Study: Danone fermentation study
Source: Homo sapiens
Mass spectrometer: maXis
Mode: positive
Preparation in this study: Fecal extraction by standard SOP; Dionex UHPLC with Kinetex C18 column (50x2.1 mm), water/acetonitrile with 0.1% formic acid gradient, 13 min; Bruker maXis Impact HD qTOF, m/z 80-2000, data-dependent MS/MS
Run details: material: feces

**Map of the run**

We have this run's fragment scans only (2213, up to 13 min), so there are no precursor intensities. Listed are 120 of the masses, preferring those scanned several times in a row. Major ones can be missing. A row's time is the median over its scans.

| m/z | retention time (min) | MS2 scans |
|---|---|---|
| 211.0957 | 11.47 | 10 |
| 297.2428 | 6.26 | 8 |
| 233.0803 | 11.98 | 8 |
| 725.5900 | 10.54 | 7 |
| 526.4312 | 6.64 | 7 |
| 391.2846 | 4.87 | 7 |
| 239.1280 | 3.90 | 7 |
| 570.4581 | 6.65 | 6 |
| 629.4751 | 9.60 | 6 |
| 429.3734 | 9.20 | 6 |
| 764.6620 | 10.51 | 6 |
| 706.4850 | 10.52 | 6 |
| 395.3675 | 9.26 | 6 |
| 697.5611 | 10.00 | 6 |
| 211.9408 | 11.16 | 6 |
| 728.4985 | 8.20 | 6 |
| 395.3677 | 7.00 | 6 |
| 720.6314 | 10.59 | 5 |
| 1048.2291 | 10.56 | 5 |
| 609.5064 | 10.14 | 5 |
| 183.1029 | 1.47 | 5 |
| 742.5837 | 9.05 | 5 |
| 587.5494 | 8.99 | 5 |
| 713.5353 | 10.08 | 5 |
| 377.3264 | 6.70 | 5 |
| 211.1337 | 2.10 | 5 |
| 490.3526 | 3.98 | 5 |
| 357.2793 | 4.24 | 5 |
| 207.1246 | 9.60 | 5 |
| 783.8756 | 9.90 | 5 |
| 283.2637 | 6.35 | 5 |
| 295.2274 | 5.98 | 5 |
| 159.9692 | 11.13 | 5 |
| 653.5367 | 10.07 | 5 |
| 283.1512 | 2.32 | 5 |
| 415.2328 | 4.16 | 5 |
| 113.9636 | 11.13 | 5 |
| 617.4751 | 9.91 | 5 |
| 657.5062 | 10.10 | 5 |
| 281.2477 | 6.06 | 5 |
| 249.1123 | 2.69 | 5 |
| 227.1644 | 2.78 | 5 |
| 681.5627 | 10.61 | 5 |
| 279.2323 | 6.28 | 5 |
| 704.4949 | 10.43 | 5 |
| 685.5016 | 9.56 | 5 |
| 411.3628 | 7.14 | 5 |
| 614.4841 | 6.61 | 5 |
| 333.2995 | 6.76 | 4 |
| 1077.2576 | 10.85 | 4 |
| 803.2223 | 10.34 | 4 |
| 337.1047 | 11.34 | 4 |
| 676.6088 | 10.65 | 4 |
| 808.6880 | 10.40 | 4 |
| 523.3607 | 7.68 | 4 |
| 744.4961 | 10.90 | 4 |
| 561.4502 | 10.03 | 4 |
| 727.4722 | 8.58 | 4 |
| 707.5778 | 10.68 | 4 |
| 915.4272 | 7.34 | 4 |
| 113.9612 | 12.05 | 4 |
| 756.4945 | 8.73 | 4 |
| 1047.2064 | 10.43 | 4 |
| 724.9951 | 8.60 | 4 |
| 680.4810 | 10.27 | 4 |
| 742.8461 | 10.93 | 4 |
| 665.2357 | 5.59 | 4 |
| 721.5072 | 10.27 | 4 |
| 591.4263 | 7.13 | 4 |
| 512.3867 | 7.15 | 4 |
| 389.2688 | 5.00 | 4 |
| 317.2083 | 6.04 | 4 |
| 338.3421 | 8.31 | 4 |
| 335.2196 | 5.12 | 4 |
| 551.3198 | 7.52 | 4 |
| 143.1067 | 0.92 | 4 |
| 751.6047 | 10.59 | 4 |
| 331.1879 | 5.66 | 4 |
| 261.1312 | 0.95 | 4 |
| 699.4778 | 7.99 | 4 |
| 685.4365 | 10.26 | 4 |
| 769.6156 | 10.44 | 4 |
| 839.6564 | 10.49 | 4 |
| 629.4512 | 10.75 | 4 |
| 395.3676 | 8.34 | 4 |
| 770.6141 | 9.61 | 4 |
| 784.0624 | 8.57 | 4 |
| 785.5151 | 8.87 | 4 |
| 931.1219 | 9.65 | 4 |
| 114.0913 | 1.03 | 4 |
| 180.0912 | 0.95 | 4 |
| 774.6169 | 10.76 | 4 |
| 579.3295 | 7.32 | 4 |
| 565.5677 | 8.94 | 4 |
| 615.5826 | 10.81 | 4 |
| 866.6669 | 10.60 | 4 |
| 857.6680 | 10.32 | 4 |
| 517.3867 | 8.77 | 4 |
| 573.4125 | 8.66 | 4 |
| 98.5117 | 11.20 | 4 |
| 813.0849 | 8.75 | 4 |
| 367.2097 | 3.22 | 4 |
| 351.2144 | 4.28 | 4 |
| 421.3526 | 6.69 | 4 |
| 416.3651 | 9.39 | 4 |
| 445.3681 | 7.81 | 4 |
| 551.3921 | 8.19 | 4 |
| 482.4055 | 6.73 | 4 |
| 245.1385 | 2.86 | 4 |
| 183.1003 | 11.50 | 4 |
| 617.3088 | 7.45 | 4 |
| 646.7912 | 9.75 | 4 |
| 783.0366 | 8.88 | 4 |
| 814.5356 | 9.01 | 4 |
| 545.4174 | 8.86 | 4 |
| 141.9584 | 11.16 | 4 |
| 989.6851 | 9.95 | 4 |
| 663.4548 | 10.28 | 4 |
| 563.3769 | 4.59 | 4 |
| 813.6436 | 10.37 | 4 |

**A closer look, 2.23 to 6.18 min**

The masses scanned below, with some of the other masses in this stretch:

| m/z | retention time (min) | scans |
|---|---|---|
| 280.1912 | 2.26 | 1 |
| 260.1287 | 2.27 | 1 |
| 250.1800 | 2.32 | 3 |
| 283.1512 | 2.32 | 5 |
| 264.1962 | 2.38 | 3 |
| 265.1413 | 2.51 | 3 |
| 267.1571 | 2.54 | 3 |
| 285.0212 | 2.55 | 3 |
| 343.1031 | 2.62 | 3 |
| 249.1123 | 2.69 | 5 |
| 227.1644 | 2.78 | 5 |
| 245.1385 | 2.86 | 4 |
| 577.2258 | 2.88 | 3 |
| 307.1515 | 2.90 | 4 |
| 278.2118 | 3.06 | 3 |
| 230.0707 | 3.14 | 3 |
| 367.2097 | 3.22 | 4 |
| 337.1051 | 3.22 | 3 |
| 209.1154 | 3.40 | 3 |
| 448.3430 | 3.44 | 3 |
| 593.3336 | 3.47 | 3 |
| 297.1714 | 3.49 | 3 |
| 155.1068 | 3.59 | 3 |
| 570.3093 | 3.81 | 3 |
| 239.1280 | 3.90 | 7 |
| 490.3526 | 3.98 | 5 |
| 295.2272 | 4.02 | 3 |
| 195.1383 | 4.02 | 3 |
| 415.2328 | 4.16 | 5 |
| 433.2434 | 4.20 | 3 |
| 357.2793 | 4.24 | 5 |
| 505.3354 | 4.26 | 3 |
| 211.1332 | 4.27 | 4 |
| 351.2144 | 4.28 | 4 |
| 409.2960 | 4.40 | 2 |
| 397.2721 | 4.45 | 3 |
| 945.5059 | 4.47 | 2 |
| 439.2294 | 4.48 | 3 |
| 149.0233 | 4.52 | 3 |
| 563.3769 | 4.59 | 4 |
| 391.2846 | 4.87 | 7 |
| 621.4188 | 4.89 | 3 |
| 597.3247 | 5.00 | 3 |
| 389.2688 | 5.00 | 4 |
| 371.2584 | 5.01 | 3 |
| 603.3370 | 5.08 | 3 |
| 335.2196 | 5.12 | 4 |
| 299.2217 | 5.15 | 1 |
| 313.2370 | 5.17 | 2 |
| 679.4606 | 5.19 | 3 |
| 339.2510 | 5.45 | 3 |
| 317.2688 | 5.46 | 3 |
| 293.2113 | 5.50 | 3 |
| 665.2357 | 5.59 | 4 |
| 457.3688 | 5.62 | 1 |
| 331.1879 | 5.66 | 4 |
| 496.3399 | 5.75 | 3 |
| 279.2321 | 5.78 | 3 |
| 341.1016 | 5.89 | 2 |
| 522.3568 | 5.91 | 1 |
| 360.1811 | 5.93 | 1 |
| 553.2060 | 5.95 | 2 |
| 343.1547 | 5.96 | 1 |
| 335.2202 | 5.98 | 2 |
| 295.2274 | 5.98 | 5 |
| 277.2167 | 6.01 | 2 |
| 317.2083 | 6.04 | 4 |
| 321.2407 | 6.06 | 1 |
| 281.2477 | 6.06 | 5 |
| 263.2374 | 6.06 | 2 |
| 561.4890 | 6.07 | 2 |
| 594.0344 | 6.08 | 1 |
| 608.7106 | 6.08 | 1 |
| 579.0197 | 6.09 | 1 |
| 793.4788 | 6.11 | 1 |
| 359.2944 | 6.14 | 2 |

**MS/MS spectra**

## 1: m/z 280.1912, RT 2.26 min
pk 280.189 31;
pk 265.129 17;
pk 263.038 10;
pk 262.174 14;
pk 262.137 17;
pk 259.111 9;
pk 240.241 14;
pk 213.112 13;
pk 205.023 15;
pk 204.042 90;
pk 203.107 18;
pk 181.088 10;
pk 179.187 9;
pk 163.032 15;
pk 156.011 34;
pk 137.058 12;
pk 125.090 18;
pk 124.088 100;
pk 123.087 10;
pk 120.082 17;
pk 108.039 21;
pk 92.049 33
Ion formula probably C16H26NO3+.

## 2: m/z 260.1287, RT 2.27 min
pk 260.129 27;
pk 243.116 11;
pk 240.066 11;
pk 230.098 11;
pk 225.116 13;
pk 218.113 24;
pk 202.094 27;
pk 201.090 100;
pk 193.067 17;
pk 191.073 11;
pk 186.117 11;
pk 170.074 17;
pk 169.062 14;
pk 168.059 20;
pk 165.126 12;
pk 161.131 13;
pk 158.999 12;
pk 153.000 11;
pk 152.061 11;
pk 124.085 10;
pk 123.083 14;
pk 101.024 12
Ion formula probably C15H18NO3+.

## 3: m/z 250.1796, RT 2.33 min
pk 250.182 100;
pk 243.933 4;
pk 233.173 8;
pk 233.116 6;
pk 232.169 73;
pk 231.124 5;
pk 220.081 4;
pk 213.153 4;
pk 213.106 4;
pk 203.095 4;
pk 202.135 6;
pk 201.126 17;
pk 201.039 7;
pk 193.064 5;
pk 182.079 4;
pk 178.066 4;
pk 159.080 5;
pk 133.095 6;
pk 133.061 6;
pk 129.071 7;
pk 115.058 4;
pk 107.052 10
Precursor loses H2O to 232.169. Tentative formulas, best first: C15H24NO2+, score 0.59. The first would be C15H23NO2 as [M+H]+. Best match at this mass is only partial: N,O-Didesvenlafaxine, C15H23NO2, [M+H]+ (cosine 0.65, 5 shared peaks).

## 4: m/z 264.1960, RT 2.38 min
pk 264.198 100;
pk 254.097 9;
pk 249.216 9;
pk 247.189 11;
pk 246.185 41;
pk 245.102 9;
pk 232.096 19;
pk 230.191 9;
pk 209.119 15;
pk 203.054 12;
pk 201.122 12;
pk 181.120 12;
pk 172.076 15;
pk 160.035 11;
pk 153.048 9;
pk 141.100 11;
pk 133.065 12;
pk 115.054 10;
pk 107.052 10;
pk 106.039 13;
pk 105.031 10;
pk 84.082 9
Precursor loses H2O to 246.185. No confident formula. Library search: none.

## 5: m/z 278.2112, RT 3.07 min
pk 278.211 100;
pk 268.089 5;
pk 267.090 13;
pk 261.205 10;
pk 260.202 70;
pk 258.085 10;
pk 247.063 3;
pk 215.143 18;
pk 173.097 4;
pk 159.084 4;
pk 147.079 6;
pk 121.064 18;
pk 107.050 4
[M+H]+ of C17H27NO2; best candidate, uncertain: Venlafaxine, COc1ccc(C(CN(C)C)C2(O)CCCCC2)cc1. This scan alone may not settle the call. (p = 0.54).
Assigned peaks: 107.050: C7H7O+; 121.064: C8H9O+; 215.143: C15H19O+; 260.202: C17H26NO+ (H2O lost); 278.211: C17H28NO2+ (precursor)
Structure candidates for C17H27NO2 [M+H]+, most likely first: 0.54 Venlafaxine, COc1ccc(C(CN(C)C)C2(O)CCCCC2)cc1; 0.46 not listed

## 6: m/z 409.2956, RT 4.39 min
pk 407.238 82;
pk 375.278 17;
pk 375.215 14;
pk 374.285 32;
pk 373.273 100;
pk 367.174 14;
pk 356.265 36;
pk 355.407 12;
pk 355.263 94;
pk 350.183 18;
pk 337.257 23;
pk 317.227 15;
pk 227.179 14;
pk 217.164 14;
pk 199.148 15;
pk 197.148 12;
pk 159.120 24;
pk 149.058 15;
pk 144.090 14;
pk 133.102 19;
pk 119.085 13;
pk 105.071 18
Likely formula C24H40O5 ([M+H]+, ion C24H41O5+).

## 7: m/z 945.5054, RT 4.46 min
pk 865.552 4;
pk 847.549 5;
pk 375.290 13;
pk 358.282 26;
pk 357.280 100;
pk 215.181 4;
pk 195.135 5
Composition C48H81O14S2+; not identified further. (p = 0.99).
Assigned peaks: 357.280: C24H37O2+; 375.290: C24H39O3+; 865.552: C48H81O11S+ (SO3 lost)
Structure candidates for C24H40O7S [2M+H]+, most likely first: 0.13 Ursodeoxycholic acid 3-sulfate, CC(CCC(=O)O)C1CCC2C3C(O)CC4CC(OS(=O)(=O)O)CCC4(C)C3CCC12C; 0.12 CC(CCC(=O)O)C1CCC2C3CCC4CC(OS(=O)(=O)O)CCC4(C)C3CC(O)C12C; 0.06 deoxycholic acid 12-sulfate, CC(CCC(=O)O)C1CCC2C3CCC4CC(O)CCC4(C)C3CC(OS(=O)(=O)O)C12C; 0.04 Chenodeoxycholic acid sulfate, CC(CCC(=O)O)C1CCC2C3C(OS(=O)(=O)O)CC4CC(O)CCC4(C)C3CCC12C; 0.65 not listed

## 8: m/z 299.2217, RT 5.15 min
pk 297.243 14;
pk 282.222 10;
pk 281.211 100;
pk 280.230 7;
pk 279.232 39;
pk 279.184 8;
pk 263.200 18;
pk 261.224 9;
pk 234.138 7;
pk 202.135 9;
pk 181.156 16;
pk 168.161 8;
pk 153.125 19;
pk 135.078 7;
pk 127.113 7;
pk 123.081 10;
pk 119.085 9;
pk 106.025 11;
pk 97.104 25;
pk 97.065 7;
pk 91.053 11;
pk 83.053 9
Composition C17H31O4+; not identified further. (p = 0.96).
Assigned peaks: 97.065: C6H9O+; 119.085: C9H11+; 123.081: C8H11O+; 263.200: C17H27O2+ (2 H2O lost); 281.211: C17H29O3+ (H2O lost)

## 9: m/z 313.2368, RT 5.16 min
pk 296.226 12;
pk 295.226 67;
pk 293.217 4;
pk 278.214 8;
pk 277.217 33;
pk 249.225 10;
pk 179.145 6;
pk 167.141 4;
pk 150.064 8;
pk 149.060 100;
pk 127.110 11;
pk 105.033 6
Composition C18H33O4+; not identified further. Another ion of the same compound would help confirm this. (p = 0.97).
Assigned peaks: 105.033: C7H5O+; 149.060: C9H9O2+; 277.217: C18H29O2+ (2 H2O lost); 295.226: C18H31O3+ (H2O lost)

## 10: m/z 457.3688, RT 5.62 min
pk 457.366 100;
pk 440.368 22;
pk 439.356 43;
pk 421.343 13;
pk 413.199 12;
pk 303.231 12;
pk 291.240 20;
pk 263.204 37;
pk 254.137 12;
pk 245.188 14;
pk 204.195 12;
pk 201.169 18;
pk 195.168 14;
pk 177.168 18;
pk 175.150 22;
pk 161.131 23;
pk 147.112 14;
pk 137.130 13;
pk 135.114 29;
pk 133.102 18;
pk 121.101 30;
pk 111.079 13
Composition C30H49O3+; not identified further.

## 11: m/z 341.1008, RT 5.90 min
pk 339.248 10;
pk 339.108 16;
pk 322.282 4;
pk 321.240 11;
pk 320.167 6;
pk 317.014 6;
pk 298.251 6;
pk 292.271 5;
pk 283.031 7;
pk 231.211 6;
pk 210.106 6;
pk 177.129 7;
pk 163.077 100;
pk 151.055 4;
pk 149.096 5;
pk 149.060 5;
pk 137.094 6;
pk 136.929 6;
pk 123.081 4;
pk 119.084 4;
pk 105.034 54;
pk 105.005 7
Ion formula probably C19H17O6+. This scan alone may not settle the call. Much of the strong signal is not assigned to this ion.

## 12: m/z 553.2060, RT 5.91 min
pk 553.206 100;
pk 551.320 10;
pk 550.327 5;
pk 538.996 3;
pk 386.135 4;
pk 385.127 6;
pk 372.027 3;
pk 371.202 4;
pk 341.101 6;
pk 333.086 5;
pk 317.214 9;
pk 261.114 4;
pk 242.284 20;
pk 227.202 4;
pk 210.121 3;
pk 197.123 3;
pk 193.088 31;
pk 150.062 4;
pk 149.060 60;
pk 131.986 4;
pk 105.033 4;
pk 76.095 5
Ion formula probably C30H33O10+. (p = 0.58).
Assigned peaks: 105.033: C7H5O+; 149.060: C9H9O2+; 341.101: C19H17O6+; 371.202: C26H27O2+; 385.127: C21H21O7+; 553.206: C30H33O10+ (precursor)
Structure candidates for C30H32O10 [M+H]+, most likely first: 0.20 O=C(OCCOCCOCOc1ccccc1)c1ccc(C(=O)OCCOCCOC(=O)c2ccccc2)cc1; 0.80 not listed

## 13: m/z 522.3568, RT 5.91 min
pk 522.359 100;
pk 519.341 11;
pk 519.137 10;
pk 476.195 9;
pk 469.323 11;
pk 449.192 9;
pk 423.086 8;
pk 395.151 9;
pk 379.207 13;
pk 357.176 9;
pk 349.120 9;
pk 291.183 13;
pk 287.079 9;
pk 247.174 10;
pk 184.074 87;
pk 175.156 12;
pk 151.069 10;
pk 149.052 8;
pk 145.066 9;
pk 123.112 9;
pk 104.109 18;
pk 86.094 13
Ion formula probably C26H53NO7P+.

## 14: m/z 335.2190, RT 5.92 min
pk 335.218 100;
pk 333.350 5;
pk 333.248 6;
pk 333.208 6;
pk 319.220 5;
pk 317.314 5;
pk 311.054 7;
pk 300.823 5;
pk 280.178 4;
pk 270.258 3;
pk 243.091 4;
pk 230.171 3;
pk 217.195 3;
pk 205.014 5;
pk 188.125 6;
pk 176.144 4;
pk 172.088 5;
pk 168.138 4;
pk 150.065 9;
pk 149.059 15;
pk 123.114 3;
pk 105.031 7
Ion formula probably C18H32NaO4+.

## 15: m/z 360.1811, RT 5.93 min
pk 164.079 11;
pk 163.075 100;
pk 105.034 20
[M+NH4]+ of C20H22O5; best candidate, uncertain: Di(propylene glycol) dibenzoate, CC(COCC(C)OC(=O)c1ccccc1)OC(=O)c1ccccc1. (p = 0.51). Likely class: Benzene and substituted derivatives.
Assigned peaks: 105.034: C7H5O+; 163.075: C10H11O2+
Structure candidates for C20H22O5 [M+NH4]+, most likely first: 0.51 Di(propylene glycol) dibenzoate, CC(COCC(C)OC(=O)c1ccccc1)OC(=O)c1ccccc1; 0.14 2-(2-benzoyloxypropoxy)propyl benzoate, CC(COC(=O)c1ccccc1)OCC(C)OC(=O)c1ccccc1; 0.06 2-(1-benzoyloxypropan-2-yloxy)propyl benzoate, CC(COC(=O)c1ccccc1)OC(C)COC(=O)c1ccccc1; 0.04 3-(3-benzoyloxypropoxy)propyl benzoate, O=C(OCCCOCCCOC(=O)c1ccccc1)c1ccccc1; 0.25 not listed

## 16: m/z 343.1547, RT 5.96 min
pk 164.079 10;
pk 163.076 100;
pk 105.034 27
Elutes with scan 15, and together they fit one molecule, C20H22O5, as [M+NH4]+ there and [M+H]+ here. [M+H]+ of C20H22O5; probably Di(propylene glycol) dibenzoate, CC(COCC(C)OC(=O)c1ccccc1)OC(=O)c1ccccc1 or a near isomer. (p = 0.84). Likely class: Benzene and substituted derivatives.
Assigned peaks: 105.034: C7H5O+; 163.076: C10H11O2+
Structure candidates for C20H22O5 [M+H]+, most likely first: 0.34 Di(propylene glycol) dibenzoate, CC(COCC(C)OC(=O)c1ccccc1)OC(=O)c1ccccc1; 0.11 2-(2-benzoyloxypropoxy)propyl benzoate, CC(COC(=O)c1ccccc1)OCC(C)OC(=O)c1ccccc1; 0.10 3-(3-benzoyloxypropoxy)propyl benzoate, O=C(OCCCOCCCOC(=O)c1ccccc1)c1ccccc1; 0.09 2-(1-benzoyloxypropan-2-yloxy)propyl benzoate, CC(COC(=O)c1ccccc1)OC(C)COC(=O)c1ccccc1; 0.36 not listed

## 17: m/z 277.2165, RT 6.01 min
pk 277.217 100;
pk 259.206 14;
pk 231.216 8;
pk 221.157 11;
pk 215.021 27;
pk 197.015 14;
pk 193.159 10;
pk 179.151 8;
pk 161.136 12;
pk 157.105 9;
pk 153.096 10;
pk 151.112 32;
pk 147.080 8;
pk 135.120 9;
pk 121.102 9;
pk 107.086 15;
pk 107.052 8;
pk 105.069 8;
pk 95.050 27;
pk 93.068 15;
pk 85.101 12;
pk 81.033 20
Composition C18H29O2+; not identified further.

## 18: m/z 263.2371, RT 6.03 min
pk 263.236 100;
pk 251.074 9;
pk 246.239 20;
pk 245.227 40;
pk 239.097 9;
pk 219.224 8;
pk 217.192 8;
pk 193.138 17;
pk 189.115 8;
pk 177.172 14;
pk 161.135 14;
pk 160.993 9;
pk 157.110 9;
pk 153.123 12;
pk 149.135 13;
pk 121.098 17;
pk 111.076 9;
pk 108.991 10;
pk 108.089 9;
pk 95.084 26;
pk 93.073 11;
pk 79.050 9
Composition C18H31O+; not identified further. Much of the strong signal is not assigned to this ion.

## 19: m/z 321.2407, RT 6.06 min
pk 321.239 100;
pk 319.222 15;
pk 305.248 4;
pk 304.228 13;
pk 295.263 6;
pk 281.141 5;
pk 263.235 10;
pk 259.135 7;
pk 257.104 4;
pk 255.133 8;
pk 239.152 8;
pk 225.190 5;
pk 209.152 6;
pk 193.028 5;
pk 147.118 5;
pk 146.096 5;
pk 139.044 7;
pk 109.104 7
Ion formula probably C18H34NaO3+. This scan alone may not settle the call.

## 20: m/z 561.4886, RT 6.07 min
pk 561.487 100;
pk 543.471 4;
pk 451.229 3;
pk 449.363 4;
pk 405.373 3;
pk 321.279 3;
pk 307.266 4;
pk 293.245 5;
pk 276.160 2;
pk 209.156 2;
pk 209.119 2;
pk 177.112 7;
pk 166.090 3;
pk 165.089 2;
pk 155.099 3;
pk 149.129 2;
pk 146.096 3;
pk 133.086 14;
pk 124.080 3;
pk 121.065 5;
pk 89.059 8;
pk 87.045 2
Ion formula probably C36H65O4+. (p = 0.77).
Assigned peaks: 87.045: C4H7O2+; 121.065: C8H9O+; 321.279: C21H37O2+; 405.373: C27H49O2+; 449.363: C28H49O4+; 561.487: C36H65O4+ (precursor)

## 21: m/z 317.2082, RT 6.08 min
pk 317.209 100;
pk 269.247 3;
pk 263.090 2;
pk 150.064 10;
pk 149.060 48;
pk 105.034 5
Ion formula probably C18H30NaO3+. This scan alone may not settle the call. (p = 0.84).
Assigned peaks: 105.034: C7H5O+; 149.060: C9H9O2+; 317.209: C18H30NaO3+ (precursor)

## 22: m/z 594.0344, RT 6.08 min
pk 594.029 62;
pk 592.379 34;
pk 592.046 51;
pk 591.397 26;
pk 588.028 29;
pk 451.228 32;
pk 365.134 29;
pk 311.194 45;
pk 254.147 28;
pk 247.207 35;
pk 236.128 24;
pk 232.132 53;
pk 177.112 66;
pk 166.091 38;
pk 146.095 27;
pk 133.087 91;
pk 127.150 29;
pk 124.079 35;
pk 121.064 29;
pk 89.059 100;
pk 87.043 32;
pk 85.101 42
Low-mass fragments fit 89.059 C4H9O2+, 87.043 C4H7O2+, 85.101 C6H13+. Often a marker: 89.059 (polyethylene glycol unit); isomers are possible. No confident formula. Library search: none.

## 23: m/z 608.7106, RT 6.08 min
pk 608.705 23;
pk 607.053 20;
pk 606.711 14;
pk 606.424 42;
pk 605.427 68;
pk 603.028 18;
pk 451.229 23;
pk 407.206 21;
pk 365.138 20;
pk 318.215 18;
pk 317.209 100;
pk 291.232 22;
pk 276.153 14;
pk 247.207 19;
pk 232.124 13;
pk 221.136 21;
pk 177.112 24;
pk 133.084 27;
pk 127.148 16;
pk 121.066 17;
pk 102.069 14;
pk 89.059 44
Low-mass fragments fit 127.148 C9H19+, 121.066 C8H9O+, 89.059 C4H9O2+. Often a marker: 89.059 (polyethylene glycol unit); isomers are possible. No confident formula. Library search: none.

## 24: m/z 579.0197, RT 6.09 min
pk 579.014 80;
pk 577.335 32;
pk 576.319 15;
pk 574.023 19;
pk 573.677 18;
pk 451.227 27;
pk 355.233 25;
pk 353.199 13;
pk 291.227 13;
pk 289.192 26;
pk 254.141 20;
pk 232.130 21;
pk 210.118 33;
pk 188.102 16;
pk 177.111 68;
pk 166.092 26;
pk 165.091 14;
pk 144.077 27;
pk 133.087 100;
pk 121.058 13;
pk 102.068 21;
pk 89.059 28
Low-mass fragments fit 133.087 C6H13O3+, 89.059 C4H9O2+. Often a marker: 133.087 (polyethylene glycol unit), 89.059 (polyethylene glycol unit); isomers are possible. No confident formula. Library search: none.

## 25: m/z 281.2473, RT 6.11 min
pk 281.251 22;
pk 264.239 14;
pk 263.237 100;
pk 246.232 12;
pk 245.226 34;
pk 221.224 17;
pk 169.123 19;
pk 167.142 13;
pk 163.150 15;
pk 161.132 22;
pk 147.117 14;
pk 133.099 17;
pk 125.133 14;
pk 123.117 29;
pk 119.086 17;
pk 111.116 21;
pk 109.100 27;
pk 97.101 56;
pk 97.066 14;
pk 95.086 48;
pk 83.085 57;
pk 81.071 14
Likely formula C18H32O2 ([M+H]+, ion C18H33O2+). (p = 0.82).
Assigned peaks: 81.071: C6H9+; 83.085: C6H11+; 95.086: C7H11+; 97.101: C7H13+; 109.100: C8H13+; 119.086: C9H11+; 123.117: C9H15+; 125.133: C9H17+; 147.117: C11H15+; 169.123: C10H17O2+; 245.226: C18H29+ (2 H2O lost); 263.237: C18H31O+ (H2O lost); 281.251: C18H33O2+ (precursor)

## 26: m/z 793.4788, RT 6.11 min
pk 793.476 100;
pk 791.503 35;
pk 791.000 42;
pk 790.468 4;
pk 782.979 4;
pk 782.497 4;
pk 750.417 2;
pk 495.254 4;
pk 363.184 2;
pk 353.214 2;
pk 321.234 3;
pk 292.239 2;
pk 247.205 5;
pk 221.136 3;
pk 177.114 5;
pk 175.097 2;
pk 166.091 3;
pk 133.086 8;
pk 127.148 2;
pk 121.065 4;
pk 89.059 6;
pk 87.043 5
Low-mass fragments fit 133.086 C6H13O3+, 127.148 C9H19+, 121.065 C8H9O+, 89.059 C4H9O2+, 87.043 C4H7O2+. Often a marker: 133.086 (polyethylene glycol unit), 89.059 (polyethylene glycol unit); isomers are possible. No confident formula. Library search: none.

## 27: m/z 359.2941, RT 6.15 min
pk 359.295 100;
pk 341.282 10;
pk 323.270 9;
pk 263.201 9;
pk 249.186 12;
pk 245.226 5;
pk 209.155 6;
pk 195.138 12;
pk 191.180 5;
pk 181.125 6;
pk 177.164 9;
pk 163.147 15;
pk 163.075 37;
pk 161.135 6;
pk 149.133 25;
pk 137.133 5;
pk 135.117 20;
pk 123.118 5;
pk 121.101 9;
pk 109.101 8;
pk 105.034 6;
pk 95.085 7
Composition C24H39O2+; not identified further. (p = 1.00).
Assigned peaks: 95.085: C7H11+; 105.034: C7H5O+; 109.101: C8H13+; 121.101: C9H13+; 123.118: C9H15+; 135.117: C10H15+; 137.133: C10H17+; 149.133: C11H17+; 163.075: C10H11O2+; 163.147: C12H19+; 177.164: C13H21+; 191.180: C14H23+; 195.138: C12H19O2+; 245.226: C18H29+; 249.186: C16H25O2+; 263.201: C17H27O2+ (C7H12 lost); 359.295: C24H39O2+ (precursor)

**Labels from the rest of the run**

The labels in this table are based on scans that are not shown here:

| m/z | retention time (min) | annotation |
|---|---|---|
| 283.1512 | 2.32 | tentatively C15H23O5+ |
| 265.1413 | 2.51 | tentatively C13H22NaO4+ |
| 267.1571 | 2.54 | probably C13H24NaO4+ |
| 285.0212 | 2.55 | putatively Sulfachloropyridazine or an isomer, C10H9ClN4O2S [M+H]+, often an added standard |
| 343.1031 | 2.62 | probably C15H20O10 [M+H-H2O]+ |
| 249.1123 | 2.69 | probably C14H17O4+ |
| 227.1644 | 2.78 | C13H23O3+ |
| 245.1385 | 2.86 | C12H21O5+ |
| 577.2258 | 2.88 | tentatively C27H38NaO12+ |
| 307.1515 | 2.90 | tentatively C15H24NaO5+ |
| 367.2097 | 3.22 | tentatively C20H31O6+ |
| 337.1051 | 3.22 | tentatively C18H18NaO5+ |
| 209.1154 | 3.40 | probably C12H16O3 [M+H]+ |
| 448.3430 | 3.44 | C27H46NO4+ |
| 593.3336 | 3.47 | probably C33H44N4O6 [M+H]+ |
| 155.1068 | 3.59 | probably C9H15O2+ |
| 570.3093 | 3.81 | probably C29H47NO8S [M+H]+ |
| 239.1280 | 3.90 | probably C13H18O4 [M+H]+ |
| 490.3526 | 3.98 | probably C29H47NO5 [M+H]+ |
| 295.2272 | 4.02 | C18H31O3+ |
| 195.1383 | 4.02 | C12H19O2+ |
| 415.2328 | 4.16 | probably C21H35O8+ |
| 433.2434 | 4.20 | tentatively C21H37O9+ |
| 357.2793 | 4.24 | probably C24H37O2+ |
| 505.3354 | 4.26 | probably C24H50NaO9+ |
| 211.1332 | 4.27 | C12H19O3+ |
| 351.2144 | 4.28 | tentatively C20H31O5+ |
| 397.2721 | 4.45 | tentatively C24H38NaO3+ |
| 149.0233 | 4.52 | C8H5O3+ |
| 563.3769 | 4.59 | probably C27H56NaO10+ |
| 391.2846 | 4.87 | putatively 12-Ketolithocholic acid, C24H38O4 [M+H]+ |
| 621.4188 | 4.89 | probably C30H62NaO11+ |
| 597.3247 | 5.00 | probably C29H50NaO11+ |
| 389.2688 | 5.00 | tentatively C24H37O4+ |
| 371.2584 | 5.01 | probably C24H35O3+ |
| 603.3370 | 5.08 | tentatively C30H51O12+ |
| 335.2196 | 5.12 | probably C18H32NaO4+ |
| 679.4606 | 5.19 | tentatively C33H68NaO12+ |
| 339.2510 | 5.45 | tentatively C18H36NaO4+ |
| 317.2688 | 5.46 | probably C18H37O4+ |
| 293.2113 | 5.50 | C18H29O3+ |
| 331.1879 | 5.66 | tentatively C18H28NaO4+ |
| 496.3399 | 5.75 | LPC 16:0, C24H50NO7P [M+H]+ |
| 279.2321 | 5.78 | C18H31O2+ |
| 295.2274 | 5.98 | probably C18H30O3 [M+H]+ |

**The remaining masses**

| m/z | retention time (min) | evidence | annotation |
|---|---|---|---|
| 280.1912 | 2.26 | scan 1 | tentatively C16H26NO3+ |
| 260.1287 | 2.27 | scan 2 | tentatively C15H18NO3+ |
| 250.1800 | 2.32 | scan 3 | unknown |
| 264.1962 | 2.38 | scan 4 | unknown |
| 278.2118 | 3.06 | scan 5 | tentatively Venlafaxine, C17H27NO2 [M+H]+ |
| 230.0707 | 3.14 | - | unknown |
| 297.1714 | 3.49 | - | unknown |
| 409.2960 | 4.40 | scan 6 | probably C24H40O5 [M+H]+ |
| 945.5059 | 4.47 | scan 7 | C48H81O14S2+ |
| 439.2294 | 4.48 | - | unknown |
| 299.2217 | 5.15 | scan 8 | C17H31O4+ |
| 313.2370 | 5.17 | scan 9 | probably C18H33O4+ |
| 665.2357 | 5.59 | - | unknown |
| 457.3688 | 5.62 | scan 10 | probably C30H49O3+ |
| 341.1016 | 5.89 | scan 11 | tentatively C19H17O6+ (the spectrum may be mixed) |
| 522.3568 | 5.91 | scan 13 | tentatively C26H53NO7P+ |
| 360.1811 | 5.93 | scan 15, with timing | probably [M+NH4]+ of the molecule that gives 343.1547 (likely Di(propylene glycol) dibenzoate or an isomer), usually a lab contaminant |
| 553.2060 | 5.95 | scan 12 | tentatively C30H33O10+ |
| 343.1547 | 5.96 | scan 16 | likely Di(propylene glycol) dibenzoate or an isomer, C20H22O5 [M+H]+, usually a lab contaminant |
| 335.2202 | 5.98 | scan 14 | tentatively C18H32NaO4+ |
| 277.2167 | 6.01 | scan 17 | probably C18H29O2+ |
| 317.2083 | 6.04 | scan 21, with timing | probably [M+Na]+ of the molecule that gives 295.2274 (C18H30O3) |
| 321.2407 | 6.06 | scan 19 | tentatively C18H34NaO3+ |
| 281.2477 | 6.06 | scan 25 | probably C18H32O2 [M+H]+ |
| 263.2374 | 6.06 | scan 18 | probably C18H31O+ (the spectrum may be mixed) |
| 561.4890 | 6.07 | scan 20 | tentatively C36H65O4+ |
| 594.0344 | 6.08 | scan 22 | unknown |
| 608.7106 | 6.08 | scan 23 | unknown |
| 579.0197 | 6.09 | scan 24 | unknown |
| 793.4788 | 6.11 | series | likely an ethoxylated polymer, one of a series with steps of C2H4O |
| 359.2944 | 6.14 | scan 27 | C24H39O2+ |

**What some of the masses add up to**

- At 5.96 min, 2 masses probably come from one molecule, likely Di(propylene glycol) dibenzoate or an isomer (C20H22O5), usually a lab contaminant: 343.1547 [M+H]+ and 360.1811 [M+NH4]+.
- At 5.98 min, 2 masses probably come from one molecule, C18H30O3: 295.2274 [M+H]+ and 317.2083 [M+Na]+.